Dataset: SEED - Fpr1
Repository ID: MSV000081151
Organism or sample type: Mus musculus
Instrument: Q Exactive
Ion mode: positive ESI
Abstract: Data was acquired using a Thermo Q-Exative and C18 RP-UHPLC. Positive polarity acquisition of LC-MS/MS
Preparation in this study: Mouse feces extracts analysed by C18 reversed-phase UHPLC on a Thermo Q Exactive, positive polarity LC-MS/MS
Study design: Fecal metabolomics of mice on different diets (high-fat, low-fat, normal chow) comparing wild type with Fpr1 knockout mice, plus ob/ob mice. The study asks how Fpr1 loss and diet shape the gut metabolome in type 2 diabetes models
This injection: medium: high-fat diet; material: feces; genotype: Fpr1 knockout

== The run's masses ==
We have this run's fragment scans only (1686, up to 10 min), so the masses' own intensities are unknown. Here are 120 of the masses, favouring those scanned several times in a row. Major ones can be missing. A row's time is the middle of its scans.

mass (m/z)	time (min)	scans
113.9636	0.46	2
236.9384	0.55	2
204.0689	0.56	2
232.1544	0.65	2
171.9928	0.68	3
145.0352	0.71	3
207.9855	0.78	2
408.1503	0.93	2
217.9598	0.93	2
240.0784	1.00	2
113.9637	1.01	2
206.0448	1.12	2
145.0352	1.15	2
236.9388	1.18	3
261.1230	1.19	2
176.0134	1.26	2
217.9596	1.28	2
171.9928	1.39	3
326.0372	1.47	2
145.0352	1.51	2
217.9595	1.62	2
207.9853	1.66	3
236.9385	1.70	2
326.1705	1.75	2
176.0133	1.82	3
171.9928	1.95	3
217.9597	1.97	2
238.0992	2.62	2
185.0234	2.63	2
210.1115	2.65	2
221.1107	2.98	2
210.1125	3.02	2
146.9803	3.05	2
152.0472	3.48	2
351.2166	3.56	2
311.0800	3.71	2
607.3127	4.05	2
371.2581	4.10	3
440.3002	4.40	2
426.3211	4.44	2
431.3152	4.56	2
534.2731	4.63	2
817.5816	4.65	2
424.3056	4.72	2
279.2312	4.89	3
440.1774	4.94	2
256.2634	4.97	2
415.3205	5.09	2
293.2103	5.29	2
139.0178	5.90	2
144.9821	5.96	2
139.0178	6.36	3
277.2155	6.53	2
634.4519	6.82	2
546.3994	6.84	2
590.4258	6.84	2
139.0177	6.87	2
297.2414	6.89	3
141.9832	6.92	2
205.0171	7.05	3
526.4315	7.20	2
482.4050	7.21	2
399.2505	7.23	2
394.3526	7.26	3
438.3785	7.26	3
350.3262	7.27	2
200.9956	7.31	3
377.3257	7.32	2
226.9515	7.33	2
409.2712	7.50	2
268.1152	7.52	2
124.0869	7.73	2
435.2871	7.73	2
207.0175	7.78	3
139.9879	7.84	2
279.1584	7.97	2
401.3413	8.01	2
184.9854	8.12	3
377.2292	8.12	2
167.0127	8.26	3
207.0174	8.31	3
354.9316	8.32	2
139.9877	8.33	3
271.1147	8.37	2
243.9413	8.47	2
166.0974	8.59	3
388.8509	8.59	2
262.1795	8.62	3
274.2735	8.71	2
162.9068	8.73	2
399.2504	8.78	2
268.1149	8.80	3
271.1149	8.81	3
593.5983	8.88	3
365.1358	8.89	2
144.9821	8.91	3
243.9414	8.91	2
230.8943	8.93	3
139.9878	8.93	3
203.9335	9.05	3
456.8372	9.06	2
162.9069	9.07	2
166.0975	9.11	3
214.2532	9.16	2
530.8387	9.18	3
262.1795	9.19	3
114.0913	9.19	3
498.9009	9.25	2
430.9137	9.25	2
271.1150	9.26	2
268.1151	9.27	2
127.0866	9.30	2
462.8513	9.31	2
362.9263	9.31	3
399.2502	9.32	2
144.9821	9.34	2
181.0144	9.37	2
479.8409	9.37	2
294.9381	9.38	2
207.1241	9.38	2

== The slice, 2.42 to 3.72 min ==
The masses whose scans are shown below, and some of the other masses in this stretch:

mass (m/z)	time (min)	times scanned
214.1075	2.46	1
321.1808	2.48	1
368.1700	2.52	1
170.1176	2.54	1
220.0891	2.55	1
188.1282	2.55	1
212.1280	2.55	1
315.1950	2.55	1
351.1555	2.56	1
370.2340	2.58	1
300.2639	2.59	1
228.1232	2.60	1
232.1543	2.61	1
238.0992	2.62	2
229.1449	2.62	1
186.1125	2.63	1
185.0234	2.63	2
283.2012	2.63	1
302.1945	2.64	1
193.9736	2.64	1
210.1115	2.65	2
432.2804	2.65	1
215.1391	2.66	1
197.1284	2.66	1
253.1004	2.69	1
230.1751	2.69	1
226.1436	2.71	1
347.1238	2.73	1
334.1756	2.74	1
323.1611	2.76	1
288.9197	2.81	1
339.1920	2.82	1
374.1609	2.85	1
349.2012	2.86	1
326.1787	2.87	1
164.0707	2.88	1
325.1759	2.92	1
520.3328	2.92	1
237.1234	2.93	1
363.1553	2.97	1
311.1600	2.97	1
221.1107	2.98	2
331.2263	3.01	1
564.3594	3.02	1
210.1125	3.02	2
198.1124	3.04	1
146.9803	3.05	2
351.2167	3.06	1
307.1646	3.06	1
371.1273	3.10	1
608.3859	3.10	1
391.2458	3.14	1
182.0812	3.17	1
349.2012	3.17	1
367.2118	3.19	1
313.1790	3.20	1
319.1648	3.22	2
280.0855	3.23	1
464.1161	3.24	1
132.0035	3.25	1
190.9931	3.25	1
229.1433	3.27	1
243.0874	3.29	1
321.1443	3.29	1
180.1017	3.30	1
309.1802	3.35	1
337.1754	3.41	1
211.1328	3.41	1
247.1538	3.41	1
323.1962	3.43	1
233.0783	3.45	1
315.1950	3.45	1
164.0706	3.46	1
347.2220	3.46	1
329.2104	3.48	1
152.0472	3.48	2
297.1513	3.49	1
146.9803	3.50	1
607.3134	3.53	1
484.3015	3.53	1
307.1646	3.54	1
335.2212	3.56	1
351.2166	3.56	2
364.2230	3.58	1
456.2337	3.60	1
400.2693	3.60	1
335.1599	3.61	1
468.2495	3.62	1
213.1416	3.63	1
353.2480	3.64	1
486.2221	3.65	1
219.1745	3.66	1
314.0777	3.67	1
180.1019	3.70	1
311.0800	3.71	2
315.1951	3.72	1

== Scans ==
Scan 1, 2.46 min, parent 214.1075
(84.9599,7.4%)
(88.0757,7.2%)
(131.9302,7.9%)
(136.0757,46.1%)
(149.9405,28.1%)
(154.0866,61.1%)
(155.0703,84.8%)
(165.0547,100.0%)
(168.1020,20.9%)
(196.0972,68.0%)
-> The ion is C10H16NO4+.
Peaks: 196.0972 C10H14NO3+ (loss of H2O); 168.1020 C9H14NO2+ (loss of CH2O2); 165.0547 C9H9O3+; 155.0703 C8H11O3+ (loss of C2H5NO); 154.0866 C8H12NO2+ (loss of C2H4O2); 136.0757 C8H10NO+ (loss of C2H6O3); 88.0757 C4H10NO+ (loss of C6H6O3)

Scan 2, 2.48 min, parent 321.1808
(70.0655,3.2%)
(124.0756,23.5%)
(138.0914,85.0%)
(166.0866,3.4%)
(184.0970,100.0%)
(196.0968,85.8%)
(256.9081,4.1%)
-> Best ion formula, uncertain: C17H25N2O4+. Another ion of the same compound would help confirm this.
Peaks: 196.0968 C10H14NO3+ (loss of C7H11NO); 184.0970 C9H14NO3+ (loss of C8H11NO); 138.0914 C8H12NO+ (loss of C9H13NO3); 124.0756 C7H10NO+ (loss of C10H15NO3)

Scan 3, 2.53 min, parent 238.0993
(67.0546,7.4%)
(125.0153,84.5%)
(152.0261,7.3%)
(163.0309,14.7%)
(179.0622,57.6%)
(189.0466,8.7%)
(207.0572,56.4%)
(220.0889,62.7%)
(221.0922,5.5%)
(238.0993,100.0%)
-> Putatively Ketamine (C13H16ClNO, [M+H]+): CNC1(c2ccccc2Cl)CCCCC1=O.
Peaks: 238.0993 C13H17ClNO+ (precursor); 220.0889 C13H15ClN+ (loss of H2O); 207.0572 C12H12ClO+ (loss of CH5N); 189.0466 C12H10Cl+; 179.0622 C11H12Cl+ (loss of C2H5NO); 163.0309 C10H8Cl+ (loss of C3H9NO); 152.0261 C8H7ClN+ (loss of C5H10O); 125.0153 C7H6Cl+ chlorobenzyl; 67.0546 C5H7+ (loss of C8H10ClNO)

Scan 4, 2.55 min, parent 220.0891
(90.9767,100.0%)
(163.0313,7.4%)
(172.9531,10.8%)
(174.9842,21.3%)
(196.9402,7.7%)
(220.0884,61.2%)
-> Best ion formula, uncertain: C13H15ClN+. Another ion of the same compound would help confirm this. Some main peaks are unassigned, so the spectrum may be mixed.

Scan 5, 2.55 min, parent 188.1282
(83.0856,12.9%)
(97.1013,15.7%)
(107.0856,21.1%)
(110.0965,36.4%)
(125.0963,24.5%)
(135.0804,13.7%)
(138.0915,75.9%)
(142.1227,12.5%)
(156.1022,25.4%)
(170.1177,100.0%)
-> Likely formula C9H17NO3 ([M+H]+, ion C9H18NO3+).
Peaks: 170.1177 C9H16NO2+ (loss of H2O); 156.1022 C8H14NO2+ (loss of CH4O); 142.1227 C8H16NO+ (loss of CH2O2); 138.0915 C8H12NO+; 135.0804 C9H11O+ (loss of 2 H2O + NH3); 125.0963 C8H13O+ (loss of CH5NO2); 110.0965 C7H12N+ (loss of C2H6O3); 107.0856 C8H11+; 97.1013 C7H13+ (loss of C2H5NO3); 83.0856 C6H11+ (loss of C3H7NO3)

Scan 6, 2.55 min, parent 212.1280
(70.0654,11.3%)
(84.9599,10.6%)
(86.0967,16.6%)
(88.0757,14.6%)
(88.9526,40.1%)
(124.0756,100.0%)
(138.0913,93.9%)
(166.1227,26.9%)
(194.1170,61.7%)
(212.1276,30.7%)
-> The ion is C11H18NO3+.
Peaks: 212.1276 C11H18NO3+ (precursor); 194.1170 C11H16NO2+ (loss of H2O); 166.1227 C10H16NO+ (loss of CH2O2); 138.0913 C8H12NO+ (loss of C3H6O2); 124.0756 C7H10NO+ (loss of C4H8O2); 88.0757 C4H10NO+ (loss of C7H8O2); 86.0967 C5H12N+ (loss of C6H6O3); 70.0654 C4H8N+ (loss of C7H10O3)

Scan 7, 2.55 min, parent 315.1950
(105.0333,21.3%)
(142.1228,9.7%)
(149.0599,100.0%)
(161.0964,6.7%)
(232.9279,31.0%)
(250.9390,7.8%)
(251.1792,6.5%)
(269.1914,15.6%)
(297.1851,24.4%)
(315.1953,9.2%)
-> The ion is C20H27O3+.
Peaks: 315.1953 C20H27O3+ (precursor); 297.1851 C20H25O2+ (loss of H2O); 251.1792 C19H23+ (loss of CH2O2 + H2O); 161.0964 C11H13O+ (loss of C9H14O2); 149.0599 C9H9O2+ (loss of C11H18O); 105.0333 C7H5O+

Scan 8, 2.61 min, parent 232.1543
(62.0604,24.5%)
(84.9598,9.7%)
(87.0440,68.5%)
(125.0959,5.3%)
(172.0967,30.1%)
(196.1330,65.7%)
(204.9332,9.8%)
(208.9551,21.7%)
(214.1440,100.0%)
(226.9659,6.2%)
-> The ion is C11H22NO4+.
Peaks: 214.1440 C11H20NO3+ (loss of H2O); 196.1330 C11H18NO2+ (loss of 2 H2O); 172.0967 C8H14NO3+ (loss of C3H8O); 125.0959 C8H13O+ (loss of C3H9NO3); 87.0440 C4H7O2+ (loss of C7H15NO2); 62.0604 C2H8NO+ (loss of C9H14O3)

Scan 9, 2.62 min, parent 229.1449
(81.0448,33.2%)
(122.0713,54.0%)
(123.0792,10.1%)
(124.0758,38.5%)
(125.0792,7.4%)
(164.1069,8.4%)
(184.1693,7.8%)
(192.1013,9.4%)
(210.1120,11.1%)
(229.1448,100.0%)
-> Low-mass fragments fit 164.1069 C10H14NO+, 122.0713 C6H8N3+, 81.0448 C4H5N2+. No confident formula. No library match.

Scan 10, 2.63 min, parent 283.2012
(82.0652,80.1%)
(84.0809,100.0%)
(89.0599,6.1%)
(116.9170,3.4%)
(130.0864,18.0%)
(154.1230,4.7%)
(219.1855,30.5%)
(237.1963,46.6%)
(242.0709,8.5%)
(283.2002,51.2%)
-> The ion is C15H27N2O3+.
Peaks: 283.2002 C15H27N2O3+ (precursor); 237.1963 C14H25N2O+ (loss of CH2O2); 219.1855 C14H23N2+ (loss of CH2O2 + H2O); 154.1230 C9H16NO+ (loss of C6H11NO2); 130.0864 C6H12NO2+ (loss of C9H15NO); 84.0809 C5H10N+ (loss of C10H17NO3); 82.0652 C5H8N+

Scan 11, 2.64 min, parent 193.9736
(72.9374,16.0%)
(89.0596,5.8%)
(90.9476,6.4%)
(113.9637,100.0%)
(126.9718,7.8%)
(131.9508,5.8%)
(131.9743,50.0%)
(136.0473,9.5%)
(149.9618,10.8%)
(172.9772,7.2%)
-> Likely inorganic or metal-containing ion.

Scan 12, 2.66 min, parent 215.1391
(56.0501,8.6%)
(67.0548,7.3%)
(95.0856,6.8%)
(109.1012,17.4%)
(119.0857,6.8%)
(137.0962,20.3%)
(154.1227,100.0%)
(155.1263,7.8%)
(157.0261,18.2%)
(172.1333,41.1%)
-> Likely formula C10H18N2O3 ([M+H]+, ion C10H19N2O3+).
Peaks: 172.1333 C9H18NO2+ (loss of HNCO); 154.1227 C9H16NO+ (loss of CH3NO2); 137.0962 C9H13O+ (loss of CH6N2O2); 119.0857 C9H11+; 109.1012 C8H13+ (loss of C2H6N2O3); 95.0856 C7H11+ (loss of C3H8N2O3); 67.0548 C5H7+ (loss of C5H12N2O3); 56.0501 C3H6N+ (loss of C7H13NO3)
Ranked candidates for C10H18N2O3 [M+H]+: Dethiobiotin, CC1NC(=O)NC1CCCCCC(=O)O 0.13; something else 0.87

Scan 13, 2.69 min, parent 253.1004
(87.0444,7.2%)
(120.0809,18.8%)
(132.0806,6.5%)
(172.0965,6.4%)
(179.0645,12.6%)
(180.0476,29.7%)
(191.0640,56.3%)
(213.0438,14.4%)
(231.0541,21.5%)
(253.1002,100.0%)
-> Best ion formula, uncertain: C12H17N2O2S+. This scan alone may not settle the call.
Peaks: 253.1002 C12H17N2O2S+ (precursor); 191.0640 C10H11N2S+ (loss of C2H6O2); 180.0476 C9H10NOS+ (loss of C3H7NO); 179.0645 C9H11N2S+ (loss of C3H6O2); 132.0806 C9H10N+ (loss of C3H7NO2S); 120.0809 C8H10N+ (loss of C4H7NO2S); 87.0444 C4H7O2+ (loss of C8H10N2S)

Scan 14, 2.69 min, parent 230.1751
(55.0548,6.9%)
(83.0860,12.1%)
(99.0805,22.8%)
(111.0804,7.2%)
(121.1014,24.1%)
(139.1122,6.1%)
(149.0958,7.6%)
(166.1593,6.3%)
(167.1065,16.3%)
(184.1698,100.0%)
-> Likely formula C12H23NO3 ([M+H]+, ion C12H24NO3+).
Peaks: 184.1698 C11H22NO+ (loss of CH2O2); 167.1065 C10H15O2+; 166.1593 C11H20N+ (loss of CH2O2 + H2O); 149.0958 C10H13O+; 139.1122 C9H15O+ (loss of C3H9NO2); 121.1014 C9H13+; 111.0804 C7H11O+ (loss of C5H13NO2); 99.0805 C6H11O+ (loss of C6H13NO2); 83.0860 C6H11+ (loss of C6H13NO3); 55.0548 C4H7+ (loss of C8H17NO3)

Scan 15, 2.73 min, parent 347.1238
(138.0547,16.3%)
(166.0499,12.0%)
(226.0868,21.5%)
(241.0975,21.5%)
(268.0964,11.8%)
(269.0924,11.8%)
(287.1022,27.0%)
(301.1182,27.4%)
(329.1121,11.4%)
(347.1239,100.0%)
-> Likely formula C17H18N2O6 ([M+H]+, ion C17H19N2O6+).
Peaks: 347.1239 C17H19N2O6+ (precursor); 329.1121 C17H17N2O5+ (loss of H2O); 301.1182 C16H17N2O4+ (loss of CH2O2); 287.1022 C15H15N2O4+ (loss of C2H4O2); 269.0924 C15H13N2O3+ (loss of C2H6O3); 268.0964 C16H14NO3+ (loss of CH5NO3); 241.0975 C14H13N2O2+ (loss of C3H6O4); 226.0868 C14H12NO2+ (loss of C3H7NO4); 166.0499 C8H8NO3+ (loss of C9H11NO3); 138.0547 C7H8NO2+

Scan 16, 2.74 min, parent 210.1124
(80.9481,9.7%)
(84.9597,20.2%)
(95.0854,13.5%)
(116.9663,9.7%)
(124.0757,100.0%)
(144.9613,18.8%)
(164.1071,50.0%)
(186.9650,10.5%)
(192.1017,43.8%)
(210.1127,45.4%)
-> The ion is C11H16NO3+.
Peaks: 210.1127 C11H16NO3+ (precursor); 192.1017 C11H14NO2+ (loss of H2O); 164.1071 C10H14NO+ (loss of CH2O2); 124.0757 C7H10NO+ (loss of C4H6O2); 95.0854 C7H11+ (loss of C4H5NO3)

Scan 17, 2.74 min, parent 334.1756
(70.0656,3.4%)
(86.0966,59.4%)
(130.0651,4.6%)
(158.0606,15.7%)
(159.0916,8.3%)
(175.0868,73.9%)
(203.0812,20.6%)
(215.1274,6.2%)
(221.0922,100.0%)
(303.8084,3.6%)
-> Likely formula C17H23N3O4 ([M+H]+, ion C17H24N3O4+). Likely class: Carboxylic acids and derivatives.
Peaks: 221.0922 C11H13N2O3+ (loss of C6H11NO); 215.1274 C11H19O4+ (loss of C6H5N3); 203.0812 C11H11N2O2+ (loss of C6H13NO2); 175.0868 C10H11N2O+ (loss of C7H13NO3); 159.0916 C10H11N2+ (loss of C7H13NO4); 158.0606 C10H8NO+ (loss of C7H16N2O3); 130.0651 C9H8N+; 86.0966 C5H12N+
Ranked candidates for C17H23N3O4 [M+H]+: CC(C)CC(N)C(=O)NC(CC1C(=O)Nc2ccccc21)C(=O)O (in silico) 0.11; something else 0.89

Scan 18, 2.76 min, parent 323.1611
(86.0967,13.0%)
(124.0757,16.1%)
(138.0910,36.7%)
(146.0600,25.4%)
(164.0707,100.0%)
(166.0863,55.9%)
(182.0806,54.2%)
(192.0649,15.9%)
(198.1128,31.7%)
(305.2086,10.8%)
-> Low-mass fragments fit 124.0757 C7H10NO+, 86.0967 C5H12N+. Tentative formulas, best first: C16H23N2O5+, score 0.12. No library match.

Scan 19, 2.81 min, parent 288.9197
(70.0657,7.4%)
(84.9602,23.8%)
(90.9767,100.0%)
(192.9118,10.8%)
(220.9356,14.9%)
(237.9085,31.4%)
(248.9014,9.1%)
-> Likely inorganic or metal-containing ion.

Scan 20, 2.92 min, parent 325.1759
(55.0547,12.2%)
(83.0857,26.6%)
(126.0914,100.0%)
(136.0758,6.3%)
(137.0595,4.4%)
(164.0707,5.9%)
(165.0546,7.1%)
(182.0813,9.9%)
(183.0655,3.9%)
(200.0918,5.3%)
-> Best ion formula, uncertain: C16H25N2O5+.
Peaks: 200.0918 C9H14NO4+ (loss of C7H11NO); 182.0813 C9H12NO3+ (loss of C7H13NO2); 165.0546 C9H9O3+ (loss of C7H16N2O2); 164.0707 C9H10NO2+ (loss of C7H15NO3); 137.0595 C8H9O2+ (loss of C8H16N2O3); 136.0758 C8H10NO+ (loss of C8H15NO4); 126.0914 C7H12NO+ (loss of C9H13NO4); 83.0857 C6H11+; 55.0547 C4H7+

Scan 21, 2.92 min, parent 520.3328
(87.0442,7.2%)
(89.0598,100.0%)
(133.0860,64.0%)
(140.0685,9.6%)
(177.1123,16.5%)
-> Neutral formula C22H46O12 ([M+NH4]+); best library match undecaethylene glycol, SMILES OCCOCCOCCOCCOCCOCCOCCOCCOCCOCCOCCO. (Organic oxygen compounds > Organooxygen compounds).
Peaks: 177.1123 C8H17O4+ from *CCOCCOCCOCCO; 133.0860 C6H13O3+ from *CCOCCOCCO; 89.0598 C4H9O2+ from *CCOCCO; 87.0442 C4H7O2+

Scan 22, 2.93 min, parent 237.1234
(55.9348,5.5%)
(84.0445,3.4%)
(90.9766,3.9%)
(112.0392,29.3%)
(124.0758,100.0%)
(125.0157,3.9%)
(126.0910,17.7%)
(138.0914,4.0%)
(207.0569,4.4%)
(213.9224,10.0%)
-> The ion is C12H17N2O3+.
Peaks: 138.0914 C8H12NO+ (loss of C4H5NO2); 126.0910 C7H12NO+ (loss of C5H5NO2); 124.0758 C7H10NO+ (loss of C5H7NO2); 112.0392 C5H6NO2+ (loss of C7H11NO)

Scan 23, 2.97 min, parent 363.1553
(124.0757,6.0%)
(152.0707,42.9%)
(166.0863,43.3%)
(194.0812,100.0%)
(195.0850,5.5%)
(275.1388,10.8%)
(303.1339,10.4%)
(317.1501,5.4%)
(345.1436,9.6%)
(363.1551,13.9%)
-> Best ion formula, uncertain: C18H23N2O6+.
Peaks: 363.1551 C18H23N2O6+ (precursor); 345.1436 C18H21N2O5+ (loss of H2O); 317.1501 C17H21N2O4+ (loss of CH2O2); 303.1339 C16H19N2O4+ (loss of C2H4O2); 275.1388 C15H19N2O3+ (loss of C3H4O3); 194.0812 C10H12NO3+ (loss of C8H11NO3); 166.0863 C9H12NO2+ (loss of C9H11NO4); 152.0707 C8H10NO2+; 124.0757 C7H10NO+

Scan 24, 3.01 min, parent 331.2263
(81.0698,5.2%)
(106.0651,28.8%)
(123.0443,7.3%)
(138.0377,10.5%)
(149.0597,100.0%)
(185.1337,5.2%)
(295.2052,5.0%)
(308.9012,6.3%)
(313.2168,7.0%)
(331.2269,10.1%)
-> The ion is C21H31O3+.
Peaks: 331.2269 C21H31O3+ (precursor); 313.2168 C21H29O2+ (loss of H2O); 295.2052 C21H27O+ (loss of 2 H2O); 149.0597 C9H9O2+ (loss of C12H22O); 123.0443 C7H7O2+; 81.0698 C6H9+

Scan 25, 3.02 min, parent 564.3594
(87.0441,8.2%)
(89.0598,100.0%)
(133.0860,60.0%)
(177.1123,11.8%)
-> Formula C24H50O13, ion [M+NH4]+. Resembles dodecaethylene glycol (OCCOCCOCCOCCOCCOCCOCCOCCOCCOCCOCCOCCO) but not peak for peak; possibly an isomer. Class: Organic oxygen compounds / Organooxygen compounds.
Peaks: 177.1123 C8H17O4+; 133.0860 C6H13O3+; 89.0598 C4H9O2+; 87.0441 C4H7O2+

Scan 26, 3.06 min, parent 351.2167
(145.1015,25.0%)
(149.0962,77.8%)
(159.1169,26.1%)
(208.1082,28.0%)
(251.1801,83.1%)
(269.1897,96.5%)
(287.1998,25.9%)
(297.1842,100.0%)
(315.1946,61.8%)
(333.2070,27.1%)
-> Likely formula C20H30O5 ([M+H]+, ion C20H31O5+).
Peaks: 333.2070 C20H29O4+ (loss of H2O); 315.1946 C20H27O3+ (loss of 2 H2O); 297.1842 C20H25O2+ (loss of 3 H2O); 287.1998 C19H27O2+ (loss of CH2O2 + H2O); 269.1897 C19H25O+; 251.1801 C19H23+; 159.1169 C12H15+ (loss of C8H16O5); 149.0962 C10H13O+; 145.1015 C11H13+
Ranked candidates for C20H30O5 [M+H]+: CC12CCC(O)CC1=CCC1C2C(O)CC2(C)C1CCC2(O)C(=O)O 0.13; something else 0.87

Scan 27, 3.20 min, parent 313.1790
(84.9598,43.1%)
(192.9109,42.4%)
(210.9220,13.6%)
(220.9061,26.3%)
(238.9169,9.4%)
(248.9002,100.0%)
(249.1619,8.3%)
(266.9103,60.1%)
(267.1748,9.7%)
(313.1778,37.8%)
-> Best ion formula, uncertain: C20H25O3+. This scan alone may not settle the call. Some main peaks are unassigned, so the spectrum may be mixed.

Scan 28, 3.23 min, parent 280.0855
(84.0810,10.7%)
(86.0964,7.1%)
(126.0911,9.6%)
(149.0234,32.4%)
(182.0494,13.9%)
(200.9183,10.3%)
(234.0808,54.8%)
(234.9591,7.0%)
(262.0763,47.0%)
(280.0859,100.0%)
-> Likely formula C11H13N5O2S ([M+H]+, ion C11H14N5O2S+). Likely class: Imidazopyrimidines. This scan alone may not settle the call.
Peaks: 280.0859 C11H14N5O2S+ (precursor); 262.0763 C11H12N5OS+ (loss of H2O); 234.0808 C10H12N5S+ (loss of CH2O2); 182.0494 C6H8N5S+ (loss of C5H6O2); 126.0911 C7H12NO+ (loss of C4H2N4OS); 84.0810 C5H10N+ (loss of C6H4N4O2S)
Ranked candidates for C11H13N5O2S [M+H]+: CSc1nc(NCC=C(C)C(=O)O)c2[nH]cnc2n1 (in silico) 0.18; something else 0.82

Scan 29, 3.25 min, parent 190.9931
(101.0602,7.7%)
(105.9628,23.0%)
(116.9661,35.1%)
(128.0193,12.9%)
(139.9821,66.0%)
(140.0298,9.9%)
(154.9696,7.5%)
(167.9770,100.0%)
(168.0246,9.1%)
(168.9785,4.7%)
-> Likely inorganic or metal-containing ion.

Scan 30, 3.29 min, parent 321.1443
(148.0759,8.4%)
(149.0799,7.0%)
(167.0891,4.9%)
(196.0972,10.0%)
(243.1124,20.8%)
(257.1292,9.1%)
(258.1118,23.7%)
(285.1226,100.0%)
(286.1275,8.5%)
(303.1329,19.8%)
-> Likely formula C16H20N2O5 ([M+H]+, ion C16H21N2O5+).
Peaks: 303.1329 C16H19N2O4+ (loss of H2O); 285.1226 C16H17N2O3+ (loss of 2 H2O); 258.1118 C15H16NO3+ (loss of CH5NO2); 257.1292 C15H17N2O2+ (loss of CH2O2 + H2O); 243.1124 C14H15N2O2+ (loss of C2H6O3); 196.0972 C10H14NO3+ (loss of C6H7NO2); 149.0799 C6H13O4+ (loss of C10H8N2O); 148.0759 C9H10NO+ (loss of C7H11NO4)

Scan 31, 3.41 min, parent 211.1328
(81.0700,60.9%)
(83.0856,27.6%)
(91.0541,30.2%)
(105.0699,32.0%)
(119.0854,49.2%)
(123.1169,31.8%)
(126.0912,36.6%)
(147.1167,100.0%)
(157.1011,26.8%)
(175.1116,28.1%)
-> Precursor loses 2 H2O to 175.1116, 3 H2O to 157.1011, CH2O2 + H2O to 147.1167. Low-mass fragments fit 147.1167 C11H15+, 123.1169 C9H15+, 119.0854 C9H11+, 105.0699 C8H9+, 91.0541 C7H7+, 83.0856 C6H11+, 81.0700 C6H9+. No confident formula. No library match.

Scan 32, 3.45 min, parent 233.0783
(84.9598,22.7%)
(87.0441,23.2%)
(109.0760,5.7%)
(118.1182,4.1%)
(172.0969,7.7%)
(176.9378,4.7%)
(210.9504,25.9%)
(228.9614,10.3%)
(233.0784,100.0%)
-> Best ion formula, uncertain: C11H14NaO4+. This scan alone may not settle the call.

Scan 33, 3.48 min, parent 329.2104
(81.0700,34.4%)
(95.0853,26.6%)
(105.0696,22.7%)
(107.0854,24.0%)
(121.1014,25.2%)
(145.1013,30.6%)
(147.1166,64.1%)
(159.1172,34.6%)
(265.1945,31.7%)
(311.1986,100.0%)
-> The ion is C21H29O3+.
Peaks: 265.1945 C20H25+ (loss of CH2O2 + H2O); 159.1172 C12H15+ (loss of C9H14O3); 147.1166 C11H15+ (loss of C10H14O3); 145.1013 C11H13+ (loss of C10H16O3); 121.1014 C9H13+; 107.0854 C8H11+; 105.0696 C8H9+; 95.0853 C7H11+; 81.0700 C6H9+

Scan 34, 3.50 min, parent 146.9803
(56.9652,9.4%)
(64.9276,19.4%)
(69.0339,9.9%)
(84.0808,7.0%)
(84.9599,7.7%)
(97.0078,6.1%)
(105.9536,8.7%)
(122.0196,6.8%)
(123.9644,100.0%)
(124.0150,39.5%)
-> No confident formula. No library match.

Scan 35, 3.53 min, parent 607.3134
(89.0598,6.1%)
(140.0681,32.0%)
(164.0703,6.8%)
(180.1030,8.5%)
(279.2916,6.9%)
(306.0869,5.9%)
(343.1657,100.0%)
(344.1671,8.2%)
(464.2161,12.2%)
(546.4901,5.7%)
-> Likely formula C33H42N4O7 ([M+H]+, ion C33H43N4O7+). This scan alone may not settle the call.
Peaks: 464.2161 C26H30N3O5+ (loss of C7H13NO2); 343.1657 C19H23N2O4+; 306.0869 C17H12N3O3+; 164.0703 C9H10NO2+

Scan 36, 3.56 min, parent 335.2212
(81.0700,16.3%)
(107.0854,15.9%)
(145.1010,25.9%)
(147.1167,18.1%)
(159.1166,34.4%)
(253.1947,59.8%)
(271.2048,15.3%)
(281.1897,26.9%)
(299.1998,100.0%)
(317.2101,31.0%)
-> Level 3: related to the [M+H]+ ion of 12-Ketolithocholic acid, CC(CCC(=O)O)C1CCC2C3CCC4CC(O)CCC4(C)C3CC(=O)C12C, with -C4H8 (-56.0626 Da). Likely C20H30O4, observed as [M+H]+. Treat the relationship as a lead only.
Peaks: 317.2101 C20H29O3+ (loss of H2O); 299.1998 C20H27O2+ (loss of 2 H2O); 281.1897 C20H25O+ (loss of 3 H2O); 271.2048 C19H27O+ (loss of CH2O2 + H2O); 253.1947 C19H25+; 159.1166 C12H15+ (loss of C8H16O4); 147.1167 C11H15+ (loss of C9H16O4); 145.1010 C11H13+ (loss of C9H18O4); 107.0854 C8H11+; 81.0700 C6H9+

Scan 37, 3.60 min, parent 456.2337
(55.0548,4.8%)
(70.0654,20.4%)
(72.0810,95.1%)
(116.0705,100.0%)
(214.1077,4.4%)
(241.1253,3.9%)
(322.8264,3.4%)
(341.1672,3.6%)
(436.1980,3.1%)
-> Low-mass fragments fit 116.0705 C5H10NO2+, 72.0810 C4H10N+, 70.0654 C4H8N+. No confident formula. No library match.

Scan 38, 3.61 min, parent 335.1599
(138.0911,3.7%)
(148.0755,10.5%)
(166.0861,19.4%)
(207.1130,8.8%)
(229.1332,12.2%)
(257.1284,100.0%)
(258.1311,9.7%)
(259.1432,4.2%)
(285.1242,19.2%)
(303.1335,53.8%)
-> Likely formula C17H22N2O5 ([M+H]+, ion C17H23N2O5+).
Peaks: 303.1335 C16H19N2O4+ (loss of CH4O); 285.1242 C16H17N2O3+; 259.1432 C15H19N2O2+ (loss of C2H4O3); 257.1284 C15H17N2O2+ (loss of C2H6O3); 229.1332 C14H17N2O+ (loss of C3H6O4); 207.1130 C11H15N2O2+ (loss of C6H8O3); 166.0861 C9H12NO2+ (loss of C8H11NO3); 148.0755 C9H10NO+ (loss of C8H13NO4)

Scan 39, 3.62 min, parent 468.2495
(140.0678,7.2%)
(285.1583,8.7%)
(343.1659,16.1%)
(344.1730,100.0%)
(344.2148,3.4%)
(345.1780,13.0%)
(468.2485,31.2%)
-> The ion is C26H34N3O5+. May be an in-source fragment.
Peaks: 468.2485 C26H34N3O5+ (precursor); 344.1730 C19H24N2O4+•; 343.1659 C19H23N2O4+ (loss of C7H11NO)

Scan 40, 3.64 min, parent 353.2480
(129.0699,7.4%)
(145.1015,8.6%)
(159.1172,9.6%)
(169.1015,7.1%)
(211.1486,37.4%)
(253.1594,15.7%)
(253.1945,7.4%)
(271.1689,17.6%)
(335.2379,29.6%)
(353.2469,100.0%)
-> The ion is C24H33O2+. Likely class: Steroids and steroid derivatives. May be an in-source fragment.
Peaks: 353.2469 C24H33O2+ (precursor); 335.2379 C24H31O+ (loss of H2O); 271.1689 C18H23O2+ (loss of C6H10); 253.1945 C19H25+ (loss of C5H8O2); 253.1594 C18H21O+ (loss of C6H12O); 211.1486 C16H19+ (loss of C8H14O2); 169.1015 C13H13+ (loss of C11H20O2); 159.1172 C12H15+ (loss of C12H18O2); 145.1015 C11H13+; 129.0699 C10H9+

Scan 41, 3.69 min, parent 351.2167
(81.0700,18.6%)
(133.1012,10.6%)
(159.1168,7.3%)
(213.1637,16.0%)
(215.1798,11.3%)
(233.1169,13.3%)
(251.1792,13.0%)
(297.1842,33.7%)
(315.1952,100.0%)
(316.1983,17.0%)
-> The ion is C20H31O5+.
Peaks: 315.1952 C20H27O3+ (loss of 2 H2O); 297.1842 C20H25O2+ (loss of 3 H2O); 251.1792 C19H23+; 233.1169 C14H17O3+ (loss of C6H14O2); 215.1798 C16H23+ (loss of C4H8O5); 213.1637 C16H21+ (loss of C4H10O5); 159.1168 C12H15+ (loss of C8H16O5); 133.1012 C10H13+; 81.0700 C6H9+

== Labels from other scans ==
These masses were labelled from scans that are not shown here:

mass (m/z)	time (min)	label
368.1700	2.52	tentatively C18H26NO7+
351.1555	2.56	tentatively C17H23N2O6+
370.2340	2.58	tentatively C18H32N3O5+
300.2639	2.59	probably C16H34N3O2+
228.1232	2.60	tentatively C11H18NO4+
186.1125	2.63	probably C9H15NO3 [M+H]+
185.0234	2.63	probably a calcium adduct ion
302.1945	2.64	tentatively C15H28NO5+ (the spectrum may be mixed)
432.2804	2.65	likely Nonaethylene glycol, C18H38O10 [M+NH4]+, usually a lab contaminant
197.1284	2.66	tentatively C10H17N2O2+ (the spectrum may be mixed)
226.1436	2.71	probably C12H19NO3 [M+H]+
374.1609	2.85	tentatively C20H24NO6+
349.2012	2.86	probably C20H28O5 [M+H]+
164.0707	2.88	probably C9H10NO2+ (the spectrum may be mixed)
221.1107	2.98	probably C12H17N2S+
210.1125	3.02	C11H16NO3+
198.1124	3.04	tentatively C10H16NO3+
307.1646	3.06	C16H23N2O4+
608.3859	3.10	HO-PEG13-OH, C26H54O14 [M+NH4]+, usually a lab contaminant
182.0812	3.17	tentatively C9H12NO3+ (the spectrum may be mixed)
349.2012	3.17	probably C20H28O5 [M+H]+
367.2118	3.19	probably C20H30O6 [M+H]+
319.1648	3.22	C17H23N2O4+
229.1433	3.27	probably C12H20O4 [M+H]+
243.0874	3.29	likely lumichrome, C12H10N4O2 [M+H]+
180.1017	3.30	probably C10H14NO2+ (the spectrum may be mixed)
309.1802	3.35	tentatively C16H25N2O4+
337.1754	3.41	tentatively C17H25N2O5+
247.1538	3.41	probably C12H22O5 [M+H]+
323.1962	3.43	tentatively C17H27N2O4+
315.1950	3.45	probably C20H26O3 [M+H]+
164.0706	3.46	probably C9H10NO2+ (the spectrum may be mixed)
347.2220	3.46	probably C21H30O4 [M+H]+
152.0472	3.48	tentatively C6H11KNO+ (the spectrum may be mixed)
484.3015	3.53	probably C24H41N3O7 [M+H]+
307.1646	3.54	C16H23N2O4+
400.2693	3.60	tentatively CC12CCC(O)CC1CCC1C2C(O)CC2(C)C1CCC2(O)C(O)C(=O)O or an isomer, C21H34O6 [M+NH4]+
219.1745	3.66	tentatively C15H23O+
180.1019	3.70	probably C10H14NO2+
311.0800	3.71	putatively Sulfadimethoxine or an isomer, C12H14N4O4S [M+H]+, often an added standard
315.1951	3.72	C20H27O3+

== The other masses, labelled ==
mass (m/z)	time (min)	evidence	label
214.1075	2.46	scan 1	C10H16NO4+
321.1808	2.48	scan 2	tentatively C17H25N2O4+
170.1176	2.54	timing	probably [M+H-H2O]+ of the molecule that gives 188.1282 (C9H17NO3)
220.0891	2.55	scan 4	tentatively C13H15ClN+ (the spectrum may be mixed)
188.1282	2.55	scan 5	probably C9H17NO3 [M+H]+
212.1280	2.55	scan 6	C11H18NO3+
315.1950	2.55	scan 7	C20H27O3+
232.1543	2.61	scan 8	C11H22NO4+
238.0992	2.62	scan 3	putatively Ketamine, C13H16ClNO [M+H]+
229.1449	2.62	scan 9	no label
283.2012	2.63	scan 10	C15H27N2O3+
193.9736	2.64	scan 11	probably an inorganic or metal-containing ion
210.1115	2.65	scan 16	C11H16NO3+
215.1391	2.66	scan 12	probably C10H18N2O3 [M+H]+
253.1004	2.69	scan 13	tentatively C12H17N2O2S+
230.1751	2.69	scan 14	probably C12H23NO3 [M+H]+
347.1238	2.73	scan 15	probably C17H18N2O6 [M+H]+
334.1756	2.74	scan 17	probably C17H23N3O4 [M+H]+
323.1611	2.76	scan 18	no label
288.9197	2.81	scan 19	probably an inorganic or metal-containing ion
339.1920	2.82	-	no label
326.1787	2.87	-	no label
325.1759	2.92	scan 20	tentatively C16H25N2O5+
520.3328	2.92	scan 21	putatively undecaethylene glycol, C22H46O12 [M+NH4]+, usually a lab contaminant
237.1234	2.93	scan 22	C12H17N2O3+
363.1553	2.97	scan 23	tentatively C18H23N2O6+
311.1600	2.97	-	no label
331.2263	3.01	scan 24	C21H31O3+
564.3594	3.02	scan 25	tentatively dodecaethylene glycol or an isomer, C24H50O13 [M+NH4]+, usually a lab contaminant
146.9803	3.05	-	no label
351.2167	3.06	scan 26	probably C20H30O5 [M+H]+
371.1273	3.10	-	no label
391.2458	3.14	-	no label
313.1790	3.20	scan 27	tentatively C20H25O3+ (the spectrum may be mixed)
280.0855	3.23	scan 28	probably C11H13N5O2S [M+H]+
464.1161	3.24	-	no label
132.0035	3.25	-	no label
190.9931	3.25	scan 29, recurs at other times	probably an inorganic or metal-containing ion (perhaps background, or a peak's tail)
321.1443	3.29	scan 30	probably C16H20N2O5 [M+H]+
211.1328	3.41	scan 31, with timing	probably [M+H-2H2O]+ of the molecule that gives 247.1538 (C12H22O5)
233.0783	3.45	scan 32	tentatively C11H14NaO4+
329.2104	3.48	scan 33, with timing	probably [M+H-H2O]+ of the molecule that gives 347.2220 (C21H30O4)
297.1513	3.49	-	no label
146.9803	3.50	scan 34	no label
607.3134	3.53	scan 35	probably C33H42N4O7 [M+H]+
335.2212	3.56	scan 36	probably C20H30O4 [M+H]+
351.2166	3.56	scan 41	C20H31O5+
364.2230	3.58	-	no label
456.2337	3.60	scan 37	no label
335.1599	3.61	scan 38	probably C17H22N2O5 [M+H]+
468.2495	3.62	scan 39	probably C26H34N3O5+
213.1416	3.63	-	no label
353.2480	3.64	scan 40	C24H33O2+
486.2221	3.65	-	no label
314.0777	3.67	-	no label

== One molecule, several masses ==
- At 2.55 min, 2 masses probably come from one molecule, C9H17NO3: 188.1282 [M+H]+ and 170.1176 [M+H-H2O]+.
- At 3.41 min, 2 masses probably come from one molecule, C12H22O5: 247.1538 [M+H]+ and 211.1328 [M+H-2H2O]+.
- At 3.46 min, 2 masses probably come from one molecule, C21H30O4: 347.2220 [M+H]+ and 329.2104 [M+H-H2O]+.